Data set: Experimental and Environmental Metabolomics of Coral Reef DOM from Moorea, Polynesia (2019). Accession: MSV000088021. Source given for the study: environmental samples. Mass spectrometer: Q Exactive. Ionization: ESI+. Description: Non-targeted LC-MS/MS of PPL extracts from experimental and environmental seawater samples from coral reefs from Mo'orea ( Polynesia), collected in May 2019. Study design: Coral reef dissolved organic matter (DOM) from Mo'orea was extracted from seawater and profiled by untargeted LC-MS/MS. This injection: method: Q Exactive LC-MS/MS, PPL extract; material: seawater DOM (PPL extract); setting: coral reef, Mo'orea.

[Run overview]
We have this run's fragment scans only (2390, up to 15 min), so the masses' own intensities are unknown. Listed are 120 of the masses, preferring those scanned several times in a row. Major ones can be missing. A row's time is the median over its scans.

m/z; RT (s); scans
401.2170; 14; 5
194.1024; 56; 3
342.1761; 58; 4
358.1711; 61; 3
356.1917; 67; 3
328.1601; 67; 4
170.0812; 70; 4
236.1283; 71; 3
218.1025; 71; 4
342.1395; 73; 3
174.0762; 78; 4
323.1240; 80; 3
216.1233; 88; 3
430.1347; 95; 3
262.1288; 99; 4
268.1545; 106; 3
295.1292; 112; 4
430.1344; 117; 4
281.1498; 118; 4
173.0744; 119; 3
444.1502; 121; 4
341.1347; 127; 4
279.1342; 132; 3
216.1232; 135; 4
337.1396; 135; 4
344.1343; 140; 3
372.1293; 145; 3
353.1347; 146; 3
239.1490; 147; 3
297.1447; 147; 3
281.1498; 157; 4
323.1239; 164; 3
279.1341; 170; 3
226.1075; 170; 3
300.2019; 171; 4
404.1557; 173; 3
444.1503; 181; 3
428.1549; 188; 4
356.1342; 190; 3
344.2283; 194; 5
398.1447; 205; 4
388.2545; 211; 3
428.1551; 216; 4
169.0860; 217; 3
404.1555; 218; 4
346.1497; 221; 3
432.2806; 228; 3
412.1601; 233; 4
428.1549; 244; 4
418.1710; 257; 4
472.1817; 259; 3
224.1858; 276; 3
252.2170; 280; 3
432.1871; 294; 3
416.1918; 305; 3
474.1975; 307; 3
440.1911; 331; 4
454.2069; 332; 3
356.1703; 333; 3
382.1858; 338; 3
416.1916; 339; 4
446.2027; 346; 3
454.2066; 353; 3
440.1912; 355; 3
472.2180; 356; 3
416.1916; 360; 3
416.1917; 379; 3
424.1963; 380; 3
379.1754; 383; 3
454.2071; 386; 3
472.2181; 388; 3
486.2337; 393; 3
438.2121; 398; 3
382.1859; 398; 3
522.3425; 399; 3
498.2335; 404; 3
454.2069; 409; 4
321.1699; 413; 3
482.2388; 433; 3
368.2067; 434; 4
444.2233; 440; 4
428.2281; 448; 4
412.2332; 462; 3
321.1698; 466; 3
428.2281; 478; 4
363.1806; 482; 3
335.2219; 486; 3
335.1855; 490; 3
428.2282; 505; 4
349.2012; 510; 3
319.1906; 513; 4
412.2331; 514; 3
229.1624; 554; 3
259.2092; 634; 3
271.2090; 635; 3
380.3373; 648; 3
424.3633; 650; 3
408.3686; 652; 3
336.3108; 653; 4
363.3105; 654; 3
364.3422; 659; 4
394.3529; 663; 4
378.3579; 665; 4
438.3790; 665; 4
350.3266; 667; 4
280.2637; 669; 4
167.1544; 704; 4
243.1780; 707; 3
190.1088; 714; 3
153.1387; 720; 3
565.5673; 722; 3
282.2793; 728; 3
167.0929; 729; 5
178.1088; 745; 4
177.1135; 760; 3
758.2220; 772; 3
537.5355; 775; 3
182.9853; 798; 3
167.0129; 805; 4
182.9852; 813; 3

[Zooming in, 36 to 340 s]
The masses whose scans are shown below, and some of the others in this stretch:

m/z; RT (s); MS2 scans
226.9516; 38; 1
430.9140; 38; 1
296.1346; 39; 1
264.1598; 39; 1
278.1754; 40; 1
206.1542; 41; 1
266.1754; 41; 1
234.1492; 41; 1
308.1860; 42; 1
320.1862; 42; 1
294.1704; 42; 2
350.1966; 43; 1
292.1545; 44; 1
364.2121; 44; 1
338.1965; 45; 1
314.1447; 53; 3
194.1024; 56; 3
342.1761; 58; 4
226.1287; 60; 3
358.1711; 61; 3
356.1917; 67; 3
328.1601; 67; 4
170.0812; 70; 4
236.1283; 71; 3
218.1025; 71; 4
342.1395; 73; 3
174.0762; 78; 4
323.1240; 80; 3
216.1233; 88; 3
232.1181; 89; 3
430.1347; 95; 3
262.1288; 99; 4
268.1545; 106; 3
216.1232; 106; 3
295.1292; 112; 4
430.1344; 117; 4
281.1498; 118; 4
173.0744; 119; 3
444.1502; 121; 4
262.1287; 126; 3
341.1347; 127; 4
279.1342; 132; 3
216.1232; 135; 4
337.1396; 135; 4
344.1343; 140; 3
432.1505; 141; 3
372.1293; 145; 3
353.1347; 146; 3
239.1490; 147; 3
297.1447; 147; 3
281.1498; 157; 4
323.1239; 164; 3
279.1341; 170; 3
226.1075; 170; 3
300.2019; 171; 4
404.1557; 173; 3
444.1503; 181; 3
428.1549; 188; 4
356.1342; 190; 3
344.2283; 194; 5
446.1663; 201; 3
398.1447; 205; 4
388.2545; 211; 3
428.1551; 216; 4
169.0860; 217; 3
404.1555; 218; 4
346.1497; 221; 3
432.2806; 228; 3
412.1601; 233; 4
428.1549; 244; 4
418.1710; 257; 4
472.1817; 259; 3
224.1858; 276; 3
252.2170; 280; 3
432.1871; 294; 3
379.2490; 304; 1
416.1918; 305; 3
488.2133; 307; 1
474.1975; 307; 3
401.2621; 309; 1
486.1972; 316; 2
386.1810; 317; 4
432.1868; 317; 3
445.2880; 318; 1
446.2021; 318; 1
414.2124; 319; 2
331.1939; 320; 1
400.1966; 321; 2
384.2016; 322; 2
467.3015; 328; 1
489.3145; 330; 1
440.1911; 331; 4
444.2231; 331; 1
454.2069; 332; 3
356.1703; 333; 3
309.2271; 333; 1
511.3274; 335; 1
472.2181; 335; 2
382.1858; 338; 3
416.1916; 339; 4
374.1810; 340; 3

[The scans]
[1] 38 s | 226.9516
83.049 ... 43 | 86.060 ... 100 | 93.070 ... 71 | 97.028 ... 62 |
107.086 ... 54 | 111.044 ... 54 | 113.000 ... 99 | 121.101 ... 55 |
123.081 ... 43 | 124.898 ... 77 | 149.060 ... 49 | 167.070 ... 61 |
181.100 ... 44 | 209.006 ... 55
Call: Likely salt cluster ion. A better scan would help confirm this. Estimated probability 0.95.

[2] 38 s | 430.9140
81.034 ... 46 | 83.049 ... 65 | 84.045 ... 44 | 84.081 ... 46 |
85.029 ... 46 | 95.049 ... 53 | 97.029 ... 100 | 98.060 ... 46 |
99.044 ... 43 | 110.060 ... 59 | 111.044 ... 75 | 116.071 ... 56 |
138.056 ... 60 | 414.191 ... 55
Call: Likely salt cluster ion. A better scan would help confirm this. Estimated probability 0.78.

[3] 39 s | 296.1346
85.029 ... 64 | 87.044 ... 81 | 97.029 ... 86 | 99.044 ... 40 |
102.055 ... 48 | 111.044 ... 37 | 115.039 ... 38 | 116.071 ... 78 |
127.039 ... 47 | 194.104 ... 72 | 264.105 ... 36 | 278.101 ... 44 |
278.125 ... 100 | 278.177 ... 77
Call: C11H22NO8+; most likely C11H21NO8 as [M+H]+. No structure assigned. A better scan would help confirm this. Estimated probability 0.84.
Peak formulas, by exact mass:
- 127.039 = C6H7O3+
- 116.071 = C5H10NO2+
- 115.039 = C5H7O3+
- 111.044 = C6H7O2+
- 102.055 = C4H8NO2+
- 99.044 = C5H7O2+
- 97.029 = C5H5O2+
- 87.044 = C4H7O2+
- 85.029 = C4H5O2+

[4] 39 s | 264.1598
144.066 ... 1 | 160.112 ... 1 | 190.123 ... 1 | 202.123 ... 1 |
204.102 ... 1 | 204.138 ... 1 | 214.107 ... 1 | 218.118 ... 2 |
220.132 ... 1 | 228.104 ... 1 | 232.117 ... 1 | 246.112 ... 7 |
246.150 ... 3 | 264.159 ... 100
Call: Ion formula C15H22NO3+; adduct and structure open.

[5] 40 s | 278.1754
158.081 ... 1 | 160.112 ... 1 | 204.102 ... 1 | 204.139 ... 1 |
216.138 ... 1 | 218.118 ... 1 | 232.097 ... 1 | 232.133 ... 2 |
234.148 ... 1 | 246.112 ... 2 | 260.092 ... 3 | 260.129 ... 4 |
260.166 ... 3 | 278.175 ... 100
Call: Best ion formula, uncertain: C16H24NO3+. Estimated probability 0.85.
Peak formulas, by exact mass:
- 278.175 = C16H24NO3+ (precursor)
- 260.166 = C16H22NO2+
- 232.133 = C14H18NO2+
- 218.118 = C13H16NO2+
- 216.138 = C14H18NO+
- 204.139 = C13H18NO+
- 204.102 = C12H14NO2+
- 160.112 = C11H14N+
- 158.081 = C7H12NO3+

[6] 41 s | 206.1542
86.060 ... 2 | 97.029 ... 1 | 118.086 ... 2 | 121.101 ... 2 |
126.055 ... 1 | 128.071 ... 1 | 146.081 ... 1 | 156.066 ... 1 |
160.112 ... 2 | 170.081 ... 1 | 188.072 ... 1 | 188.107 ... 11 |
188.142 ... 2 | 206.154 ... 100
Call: Best ion formula, uncertain: C13H20NO+.

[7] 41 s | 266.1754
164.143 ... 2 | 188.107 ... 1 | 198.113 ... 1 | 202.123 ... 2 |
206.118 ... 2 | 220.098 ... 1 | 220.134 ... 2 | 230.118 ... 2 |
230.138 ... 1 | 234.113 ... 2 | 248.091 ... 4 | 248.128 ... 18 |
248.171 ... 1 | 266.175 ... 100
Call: Ion formula C15H24NO3+; adduct and structure open. A better scan would help confirm this.

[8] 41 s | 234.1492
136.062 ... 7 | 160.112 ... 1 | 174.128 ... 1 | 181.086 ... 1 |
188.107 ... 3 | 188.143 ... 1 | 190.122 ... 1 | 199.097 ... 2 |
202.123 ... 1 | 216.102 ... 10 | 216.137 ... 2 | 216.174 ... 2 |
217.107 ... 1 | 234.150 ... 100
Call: Ion formula C14H20NO2+; adduct and structure open.

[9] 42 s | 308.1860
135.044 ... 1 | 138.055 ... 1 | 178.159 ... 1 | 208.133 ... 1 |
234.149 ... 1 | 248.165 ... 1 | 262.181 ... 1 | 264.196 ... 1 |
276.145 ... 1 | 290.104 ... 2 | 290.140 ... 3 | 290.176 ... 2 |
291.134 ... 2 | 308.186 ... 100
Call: Best ion formula, uncertain: C17H26NO4+. A better scan would help confirm this. Estimated probability 0.83.
Peak formulas, by exact mass:
- 308.186 = C17H26NO4+ (precursor)
- 290.176 = C17H24NO3+
- 264.196 = C16H26NO2+
- 262.181 = C16H24NO2+
- 248.165 = C15H22NO2+
- 234.149 = C14H20NO2+
- 208.133 = C12H18NO2+
- 178.159 = C12H20N+
- 138.055 = C7H8NO2+
- 135.044 = C8H7O2+

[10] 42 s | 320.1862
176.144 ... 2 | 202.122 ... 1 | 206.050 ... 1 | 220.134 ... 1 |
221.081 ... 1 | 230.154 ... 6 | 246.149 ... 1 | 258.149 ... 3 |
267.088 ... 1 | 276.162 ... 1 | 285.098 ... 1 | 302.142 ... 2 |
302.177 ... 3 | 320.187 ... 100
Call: Best ion formula, uncertain: C18H26NO4+. Estimated probability 0.85.
Peak formulas, by exact mass:
- 320.187 = C18H26NO4+ (precursor)
- 258.149 = C16H20NO2+
- 246.149 = C15H20NO2+
- 230.154 = C15H20NO+
- 221.081 = C12H13O4+
- 220.134 = C13H18NO2+
- 202.122 = C13H16NO+
- 176.144 = C12H18N+

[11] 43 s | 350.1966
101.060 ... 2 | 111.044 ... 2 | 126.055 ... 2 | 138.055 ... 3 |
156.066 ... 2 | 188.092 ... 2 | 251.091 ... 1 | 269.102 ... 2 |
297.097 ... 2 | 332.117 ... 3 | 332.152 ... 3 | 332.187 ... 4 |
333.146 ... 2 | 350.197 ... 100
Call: C19H28NO5+; most likely C19H27NO5 as [M+H]+. No structure assigned. A better scan would help confirm this. Estimated probability 0.72.
Peak formulas, by exact mass:
- 350.197 = C19H28NO5+ (precursor)
- 332.187 = C19H26NO4+
- 251.091 = C13H15O5+
- 188.092 = C8H14NO4+
- 156.066 = C7H10NO3+
- 138.055 = C7H8NO2+
- 126.055 = C6H8NO2+
- 111.044 = C6H7O2+
- 101.060 = C5H9O2+

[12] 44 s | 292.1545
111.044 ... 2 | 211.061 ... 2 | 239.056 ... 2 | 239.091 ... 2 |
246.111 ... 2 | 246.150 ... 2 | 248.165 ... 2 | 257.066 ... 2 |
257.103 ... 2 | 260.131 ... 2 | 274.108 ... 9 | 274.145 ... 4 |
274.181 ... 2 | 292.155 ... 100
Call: C16H22NO4+; most likely C16H21NO4 as [M+H]+. No structure assigned.

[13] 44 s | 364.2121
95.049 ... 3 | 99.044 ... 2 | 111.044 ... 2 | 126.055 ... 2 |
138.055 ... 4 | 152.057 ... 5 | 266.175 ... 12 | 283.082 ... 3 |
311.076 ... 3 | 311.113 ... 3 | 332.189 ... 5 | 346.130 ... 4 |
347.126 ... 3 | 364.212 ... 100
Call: Fragments with one fitting formula: 138.055 C7H8NO2+, 126.055 C6H8NO2+, 111.044 C6H7O2+, 99.044 C5H7O2+, 95.049 C6H7O+. No confident formula. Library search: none.

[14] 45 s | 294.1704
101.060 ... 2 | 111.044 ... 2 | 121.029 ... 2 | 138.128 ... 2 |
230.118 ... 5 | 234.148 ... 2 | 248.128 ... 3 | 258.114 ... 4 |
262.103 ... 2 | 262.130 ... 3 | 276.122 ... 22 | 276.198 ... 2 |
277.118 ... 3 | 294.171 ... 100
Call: Ion formula C16H24NO4+; adduct and structure open. A better scan would help confirm this.

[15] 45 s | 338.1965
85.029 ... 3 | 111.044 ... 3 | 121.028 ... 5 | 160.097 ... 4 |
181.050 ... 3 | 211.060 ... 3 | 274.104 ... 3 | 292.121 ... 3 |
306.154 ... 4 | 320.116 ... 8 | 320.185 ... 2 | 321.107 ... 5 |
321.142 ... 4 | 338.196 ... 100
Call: Best ion formula, uncertain: C18H28NO5+. A better scan would help confirm this. Estimated probability 0.83.
Chance of each structure for C18H27NO5 [M+H]+:
- Propanidid, CCCOC(=O)Cc1ccc(OCC(=O)N(CC)CC)c(OC)c1: 17%
- not listed: 83%
Peak formulas, by exact mass:
- 338.196 = C18H28NO5+ (precursor)
- 320.185 = C18H26NO4+
- 211.060 = C10H11O5+
- 181.050 = C9H9O4+
- 160.097 = C7H14NO3+
- 121.028 = C7H5O2+
- 111.044 = C6H7O2+
- 85.029 = C4H5O2+

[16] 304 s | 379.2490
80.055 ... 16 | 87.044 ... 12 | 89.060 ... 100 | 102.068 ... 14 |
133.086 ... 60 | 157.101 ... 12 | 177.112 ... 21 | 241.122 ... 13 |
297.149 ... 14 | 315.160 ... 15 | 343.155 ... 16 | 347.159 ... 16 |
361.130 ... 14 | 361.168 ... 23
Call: Best ion formula, uncertain: C22H35O5+. Estimated probability 0.76.
Peak formulas, by exact mass:
- 157.101 = C12H13+
- 87.044 = C4H7O2+

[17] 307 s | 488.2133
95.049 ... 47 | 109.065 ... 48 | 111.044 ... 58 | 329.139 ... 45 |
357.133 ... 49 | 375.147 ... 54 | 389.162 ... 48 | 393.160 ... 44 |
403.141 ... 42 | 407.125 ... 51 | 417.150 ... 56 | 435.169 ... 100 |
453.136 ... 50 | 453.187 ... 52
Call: Best ion formula, uncertain: C22H34NO11+. Estimated probability 0.53.
Peak formulas, by exact mass:
- 357.133 = C20H21O6+
- 329.139 = C19H21O5+
- 111.044 = C6H7O2+
- 109.065 = C7H9O+
- 95.049 = C6H7O+

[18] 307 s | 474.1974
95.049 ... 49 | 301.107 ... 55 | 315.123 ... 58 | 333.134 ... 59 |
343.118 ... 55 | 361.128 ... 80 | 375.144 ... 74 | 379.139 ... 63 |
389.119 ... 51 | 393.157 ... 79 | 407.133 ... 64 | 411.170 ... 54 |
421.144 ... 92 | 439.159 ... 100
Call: C21H32NO11+; most likely C21H28O11 as [M+NH4]+. No structure assigned. Estimated probability 0.88.
Peak formulas, by exact mass:
- 439.159 = C21H27O10+
- 407.133 = C20H23O9+
- 379.139 = C19H23O8+
- 375.144 = C20H23O7+
- 361.128 = C19H21O7+
- 343.118 = C19H19O6+
- 333.134 = C18H21O6+
- 315.123 = C18H19O5+
- 95.049 = C6H7O+

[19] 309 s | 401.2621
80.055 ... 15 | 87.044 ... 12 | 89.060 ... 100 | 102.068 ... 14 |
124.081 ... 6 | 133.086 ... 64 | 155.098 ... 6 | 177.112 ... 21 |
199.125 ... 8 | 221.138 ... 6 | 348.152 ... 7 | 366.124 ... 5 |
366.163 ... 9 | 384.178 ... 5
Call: Fragments with one fitting formula: 133.086 C6H13O3+, 89.060 C4H9O2+, 87.044 C4H7O2+. Possible markers: 133.086 (polyethylene glycol unit), 89.060 (polyethylene glycol unit). No confident formula. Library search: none.

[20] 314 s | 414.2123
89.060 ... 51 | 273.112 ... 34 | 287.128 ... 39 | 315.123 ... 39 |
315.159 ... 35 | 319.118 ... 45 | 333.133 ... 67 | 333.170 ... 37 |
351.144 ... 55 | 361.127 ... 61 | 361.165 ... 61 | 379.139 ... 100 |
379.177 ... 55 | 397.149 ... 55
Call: C20H32NO8+; most likely C20H28O8 as [M+NH4]+. No structure assigned. Estimated probability 0.97.
Peak formulas, by exact mass:
- 379.177 = C20H27O7+
- 361.165 = C20H25O6+
- 351.144 = C18H23O7+
- 333.170 = C19H25O5+
- 333.133 = C18H21O6+
- 319.118 = C17H19O6+
- 315.159 = C19H23O4+
- 315.123 = C18H19O5+
- 287.128 = C17H19O4+
- 89.060 = C4H9O2+

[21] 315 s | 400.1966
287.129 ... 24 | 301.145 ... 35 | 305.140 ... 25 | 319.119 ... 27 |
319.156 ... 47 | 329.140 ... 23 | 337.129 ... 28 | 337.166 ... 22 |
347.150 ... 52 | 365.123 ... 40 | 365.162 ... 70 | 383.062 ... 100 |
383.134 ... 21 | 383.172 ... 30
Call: C19H30NO8+; most likely C19H26O8 as [M+NH4]+. No structure assigned.

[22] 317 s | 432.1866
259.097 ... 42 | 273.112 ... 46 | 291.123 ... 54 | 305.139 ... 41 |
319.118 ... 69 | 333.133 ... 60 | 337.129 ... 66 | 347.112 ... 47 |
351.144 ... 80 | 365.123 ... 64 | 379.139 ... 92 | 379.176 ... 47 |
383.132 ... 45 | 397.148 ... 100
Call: C19H30NO10+; most likely C19H26O10 as [M+NH4]+. No structure assigned. Estimated probability 0.92.
Peak formulas, by exact mass:
- 379.139 = C19H23O8+
- 365.123 = C18H21O8+
- 351.144 = C18H23O7+
- 347.112 = C18H19O7+
- 337.129 = C17H21O7+
- 333.133 = C18H21O6+
- 319.118 = C17H19O6+
- 305.139 = C17H21O5+
- 291.123 = C16H19O5+
- 273.112 = C16H17O4+

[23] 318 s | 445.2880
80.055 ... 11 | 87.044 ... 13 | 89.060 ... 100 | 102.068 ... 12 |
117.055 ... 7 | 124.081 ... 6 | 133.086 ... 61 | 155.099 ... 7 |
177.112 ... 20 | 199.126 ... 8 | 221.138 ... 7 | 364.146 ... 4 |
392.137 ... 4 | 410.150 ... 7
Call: Fragments with one fitting formula: 133.086 C6H13O3+, 117.055 C5H9O3+, 89.060 C4H9O2+, 87.044 C4H7O2+. Possible markers: 133.086 (polyethylene glycol unit), 89.060 (polyethylene glycol unit). No confident formula. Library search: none.

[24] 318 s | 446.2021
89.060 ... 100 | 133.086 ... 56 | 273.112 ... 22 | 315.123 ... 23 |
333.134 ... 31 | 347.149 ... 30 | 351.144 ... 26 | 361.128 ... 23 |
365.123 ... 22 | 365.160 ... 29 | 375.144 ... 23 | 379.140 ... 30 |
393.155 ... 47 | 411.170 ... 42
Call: C20H32NO10+; most likely C20H28O10 as [M+NH4]+. No structure assigned. Estimated probability 0.86.
Peak formulas, by exact mass:
- 393.155 = C20H25O8+
- 379.140 = C19H23O8+
- 375.144 = C20H23O7+
- 365.160 = C19H25O7+
- 365.123 = C18H21O8+
- 361.128 = C19H21O7+
- 351.144 = C18H23O7+
- 347.149 = C19H23O6+
- 333.134 = C18H21O6+
- 315.123 = C18H19O5+
- 133.086 = C6H13O3+
- 89.060 = C4H9O2+

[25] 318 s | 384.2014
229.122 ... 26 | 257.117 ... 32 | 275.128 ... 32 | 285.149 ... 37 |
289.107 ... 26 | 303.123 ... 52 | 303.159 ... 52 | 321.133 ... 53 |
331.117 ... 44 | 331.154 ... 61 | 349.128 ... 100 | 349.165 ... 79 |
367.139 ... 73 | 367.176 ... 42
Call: C19H30NO7+; most likely C19H26O7 as [M+NH4]+. No structure assigned. Estimated probability 0.99.
Peak formulas, by exact mass:
- 367.176 = C19H27O7+
- 349.165 = C19H25O6+
- 331.154 = C19H23O5+
- 321.133 = C17H21O6+
- 303.159 = C18H23O4+
- 303.123 = C17H19O5+
- 289.107 = C16H17O5+
- 285.149 = C18H21O3+
- 275.128 = C16H19O4+
- 257.117 = C16H17O3+

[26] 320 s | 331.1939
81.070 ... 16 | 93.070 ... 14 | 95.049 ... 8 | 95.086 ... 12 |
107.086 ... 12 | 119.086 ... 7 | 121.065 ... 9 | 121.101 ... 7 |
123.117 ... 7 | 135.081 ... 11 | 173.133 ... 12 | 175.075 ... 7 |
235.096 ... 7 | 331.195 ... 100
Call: Fragments with one fitting formula: 173.133 C13H17+, 123.117 C9H15+, 121.101 C9H13+, 121.065 C8H9O+, 119.086 C9H11+, 107.086 C8H11+, 95.086 C7H11+, 95.049 C6H7O+, 93.070 C7H9+, 81.070 C6H9+. Ranked ion formulas (unconfirmed): C17H31O4S+, score 0.39. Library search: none.

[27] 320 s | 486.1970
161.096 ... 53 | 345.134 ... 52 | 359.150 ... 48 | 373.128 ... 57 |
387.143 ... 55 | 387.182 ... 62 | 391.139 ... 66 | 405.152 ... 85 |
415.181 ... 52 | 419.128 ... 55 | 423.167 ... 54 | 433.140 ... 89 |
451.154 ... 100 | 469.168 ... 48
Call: C22H32NO11+; most likely C22H28O11 as [M+NH4]+. No structure assigned. Estimated probability 0.94.
Peak formulas, by exact mass:
- 423.167 = C21H27O9+
- 391.139 = C20H23O8+
- 387.143 = C21H23O7+
- 373.128 = C20H21O7+
- 359.150 = C20H23O6+
- 345.134 = C19H21O6+
- 161.096 = C11H13O+

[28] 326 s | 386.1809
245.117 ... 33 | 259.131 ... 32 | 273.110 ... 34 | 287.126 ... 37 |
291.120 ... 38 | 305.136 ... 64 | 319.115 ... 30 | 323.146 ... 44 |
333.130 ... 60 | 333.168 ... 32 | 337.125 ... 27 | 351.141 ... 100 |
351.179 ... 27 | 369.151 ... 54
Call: Ion formula C18H28NO8+; adduct and structure open. A better scan would help confirm this.

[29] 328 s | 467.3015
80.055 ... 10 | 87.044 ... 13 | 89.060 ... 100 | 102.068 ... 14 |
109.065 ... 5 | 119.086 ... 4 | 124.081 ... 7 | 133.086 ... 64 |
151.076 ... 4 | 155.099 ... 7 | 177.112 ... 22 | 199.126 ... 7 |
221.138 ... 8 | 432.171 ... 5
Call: Fragments with one fitting formula: 133.086 C6H13O3+, 109.065 C7H9O+, 89.060 C4H9O2+, 87.044 C4H7O2+. Possible markers: 133.086 (polyethylene glycol unit), 89.060 (polyethylene glycol unit). Ranked ion formulas (unconfirmed): C26H43O7+, score 0.10. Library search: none.

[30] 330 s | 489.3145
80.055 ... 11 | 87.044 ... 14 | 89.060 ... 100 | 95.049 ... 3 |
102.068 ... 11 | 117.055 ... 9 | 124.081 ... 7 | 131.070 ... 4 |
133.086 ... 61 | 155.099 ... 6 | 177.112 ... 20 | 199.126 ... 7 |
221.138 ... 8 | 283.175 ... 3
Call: Fragments with one fitting formula: 133.086 C6H13O3+, 117.055 C5H9O3+, 89.060 C4H9O2+, 87.044 C4H7O2+. Possible markers: 133.086 (polyethylene glycol unit), 89.060 (polyethylene glycol unit). No confident formula. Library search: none.

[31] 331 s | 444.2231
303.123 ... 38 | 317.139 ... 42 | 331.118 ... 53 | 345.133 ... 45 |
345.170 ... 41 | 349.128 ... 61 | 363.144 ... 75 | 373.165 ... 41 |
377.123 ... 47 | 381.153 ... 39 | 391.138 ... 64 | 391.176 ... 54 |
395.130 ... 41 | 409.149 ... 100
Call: C21H34NO9+; most likely C21H30O9 as [M+NH4]+. No structure assigned. Estimated probability 0.90.
Peak formulas, by exact mass:
- 391.176 = C21H27O7+
- 373.165 = C21H25O6+
- 363.144 = C19H23O7+
- 349.128 = C18H21O7+
- 345.170 = C20H25O5+
- 345.133 = C19H21O6+
- 331.118 = C18H19O6+
- 317.139 = C18H21O5+

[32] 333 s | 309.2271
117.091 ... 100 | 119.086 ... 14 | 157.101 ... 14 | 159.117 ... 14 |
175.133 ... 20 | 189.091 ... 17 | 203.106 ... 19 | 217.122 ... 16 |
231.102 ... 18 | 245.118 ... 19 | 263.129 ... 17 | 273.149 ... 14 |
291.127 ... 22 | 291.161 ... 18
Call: [M+H]+ of C15H32O6; a weak lead is PPG (5), CC(O)COC(C)COC(C)COC(C)COC(C)CO or something close to it. Estimated probability 0.55.
Peak formulas, by exact mass:
- 175.133 = C9H19O3+
- 159.117 = C12H15+
- 157.101 = C12H13+
- 119.086 = C9H11+
- 117.091 = C6H13O2+

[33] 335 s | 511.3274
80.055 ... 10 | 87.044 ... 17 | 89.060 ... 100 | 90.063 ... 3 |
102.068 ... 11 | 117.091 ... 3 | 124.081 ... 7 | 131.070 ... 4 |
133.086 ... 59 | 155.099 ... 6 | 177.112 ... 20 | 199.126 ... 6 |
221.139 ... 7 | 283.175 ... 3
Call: Fragments with one fitting formula: 133.086 C6H13O3+, 89.060 C4H9O2+, 87.044 C4H7O2+. Possible markers: 133.086 (polyethylene glycol unit), 89.060 (polyethylene glycol unit). Ranked ion formulas (unconfirmed): C28H47O8+, score 0.33. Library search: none.

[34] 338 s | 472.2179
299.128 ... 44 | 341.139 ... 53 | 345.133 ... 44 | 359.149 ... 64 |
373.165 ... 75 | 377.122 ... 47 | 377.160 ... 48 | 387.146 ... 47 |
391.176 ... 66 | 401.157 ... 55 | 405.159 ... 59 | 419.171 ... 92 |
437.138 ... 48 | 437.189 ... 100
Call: C22H34NO10+; most likely C22H30O10 as [M+NH4]+. No structure assigned. Estimated probability 0.93.
Peak formulas, by exact mass:
- 419.171 = C22H27O8+
- 391.176 = C21H27O7+
- 377.160 = C20H25O7+
- 377.122 = C19H21O8+
- 373.165 = C21H25O6+
- 359.149 = C20H23O6+
- 345.133 = C19H21O6+
- 341.139 = C20H21O5+

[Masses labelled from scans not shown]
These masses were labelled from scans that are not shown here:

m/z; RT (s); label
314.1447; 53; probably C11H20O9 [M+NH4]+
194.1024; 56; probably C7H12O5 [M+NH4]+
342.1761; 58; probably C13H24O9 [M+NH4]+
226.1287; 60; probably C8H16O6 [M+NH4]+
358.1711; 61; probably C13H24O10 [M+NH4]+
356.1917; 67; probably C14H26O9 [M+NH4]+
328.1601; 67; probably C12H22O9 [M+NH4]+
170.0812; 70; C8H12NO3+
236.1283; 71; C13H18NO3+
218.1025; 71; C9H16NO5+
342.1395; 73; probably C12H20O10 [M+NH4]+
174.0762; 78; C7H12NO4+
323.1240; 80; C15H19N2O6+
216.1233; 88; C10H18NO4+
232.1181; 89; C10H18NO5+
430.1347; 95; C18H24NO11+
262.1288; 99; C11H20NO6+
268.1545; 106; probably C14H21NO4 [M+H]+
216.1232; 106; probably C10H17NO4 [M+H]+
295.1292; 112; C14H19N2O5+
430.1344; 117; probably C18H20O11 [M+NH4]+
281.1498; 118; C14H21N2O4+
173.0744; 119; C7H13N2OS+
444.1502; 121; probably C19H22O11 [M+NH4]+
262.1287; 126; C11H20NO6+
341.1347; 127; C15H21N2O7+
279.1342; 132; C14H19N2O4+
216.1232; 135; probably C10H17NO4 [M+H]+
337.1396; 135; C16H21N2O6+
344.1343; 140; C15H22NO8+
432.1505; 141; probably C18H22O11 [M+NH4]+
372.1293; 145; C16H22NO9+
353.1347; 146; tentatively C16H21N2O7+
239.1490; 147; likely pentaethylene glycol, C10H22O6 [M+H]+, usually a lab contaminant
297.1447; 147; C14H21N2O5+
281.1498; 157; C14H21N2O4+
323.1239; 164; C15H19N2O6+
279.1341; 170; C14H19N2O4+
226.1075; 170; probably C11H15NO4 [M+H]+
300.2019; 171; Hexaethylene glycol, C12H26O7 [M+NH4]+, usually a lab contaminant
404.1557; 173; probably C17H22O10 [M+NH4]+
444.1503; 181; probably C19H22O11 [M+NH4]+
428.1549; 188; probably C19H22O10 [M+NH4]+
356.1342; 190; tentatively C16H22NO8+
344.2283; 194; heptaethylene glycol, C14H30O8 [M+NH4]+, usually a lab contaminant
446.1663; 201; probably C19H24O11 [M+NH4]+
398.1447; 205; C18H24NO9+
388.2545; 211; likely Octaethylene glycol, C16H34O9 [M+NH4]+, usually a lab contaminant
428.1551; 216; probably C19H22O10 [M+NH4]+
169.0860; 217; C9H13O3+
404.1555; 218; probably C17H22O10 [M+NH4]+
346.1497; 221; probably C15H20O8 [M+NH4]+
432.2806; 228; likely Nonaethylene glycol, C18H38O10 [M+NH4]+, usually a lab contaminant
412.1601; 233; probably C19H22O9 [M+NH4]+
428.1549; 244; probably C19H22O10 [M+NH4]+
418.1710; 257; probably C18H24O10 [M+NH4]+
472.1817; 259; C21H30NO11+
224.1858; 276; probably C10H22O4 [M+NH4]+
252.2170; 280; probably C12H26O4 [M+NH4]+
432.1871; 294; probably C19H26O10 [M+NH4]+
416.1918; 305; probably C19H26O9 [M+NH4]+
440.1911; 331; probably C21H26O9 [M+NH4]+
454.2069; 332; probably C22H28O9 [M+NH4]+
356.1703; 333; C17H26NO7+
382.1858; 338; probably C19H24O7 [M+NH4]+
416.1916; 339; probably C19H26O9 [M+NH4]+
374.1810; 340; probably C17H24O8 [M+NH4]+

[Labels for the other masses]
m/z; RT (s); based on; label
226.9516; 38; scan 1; probably a salt cluster ion
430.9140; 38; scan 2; probably a salt cluster ion
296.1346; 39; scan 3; probably C11H21NO8 [M+H]+
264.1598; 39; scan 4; probably C15H22NO3+
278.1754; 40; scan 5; tentatively C16H24NO3+
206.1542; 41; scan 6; tentatively C13H20NO+
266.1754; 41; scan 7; probably C15H24NO3+
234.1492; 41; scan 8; probably C14H20NO2+
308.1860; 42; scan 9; tentatively C17H26NO4+
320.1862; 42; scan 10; tentatively C18H26NO4+
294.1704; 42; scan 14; probably C16H24NO4+
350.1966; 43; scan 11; probably C19H27NO5 [M+H]+
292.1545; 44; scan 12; probably C16H21NO4 [M+H]+
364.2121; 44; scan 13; not assigned
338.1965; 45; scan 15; tentatively C18H28NO5+
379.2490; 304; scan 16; tentatively C22H35O5+, in a PEG-type series, so probably a contaminant
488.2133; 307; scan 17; tentatively C22H34NO11+
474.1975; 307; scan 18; probably C21H28O11 [M+NH4]+
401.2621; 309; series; probably an ethoxylated polymer, in a series 44.026 Da apart in neutral mass
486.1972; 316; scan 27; probably C22H28O11 [M+NH4]+
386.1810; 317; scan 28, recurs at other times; probably C18H28NO8+ (perhaps background, or a peak's tail)
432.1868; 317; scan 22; probably C19H26O10 [M+NH4]+
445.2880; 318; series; probably an ethoxylated polymer, in a series 44.026 Da apart in neutral mass
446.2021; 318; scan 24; probably C20H28O10 [M+NH4]+
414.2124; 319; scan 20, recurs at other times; probably C20H28O8 [M+NH4]+ (perhaps background, or a peak's tail)
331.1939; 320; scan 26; not assigned
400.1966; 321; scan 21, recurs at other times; probably C19H26O8 [M+NH4]+ (perhaps background, or a peak's tail)
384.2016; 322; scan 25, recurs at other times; probably C19H26O7 [M+NH4]+ (perhaps background, or a peak's tail)
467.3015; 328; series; probably an ethoxylated polymer, in a series 44.026 Da apart in neutral mass
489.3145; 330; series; probably an ethoxylated polymer, in a series 44.026 Da apart in neutral mass
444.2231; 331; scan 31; probably C21H30O9 [M+NH4]+
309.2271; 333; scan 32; tentatively PPG (5) or an isomer, C15H32O6 [M+H]+, usually a lab contaminant
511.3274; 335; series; probably an ethoxylated polymer, in a series 44.026 Da apart in neutral mass
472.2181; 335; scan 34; probably C22H30O10 [M+NH4]+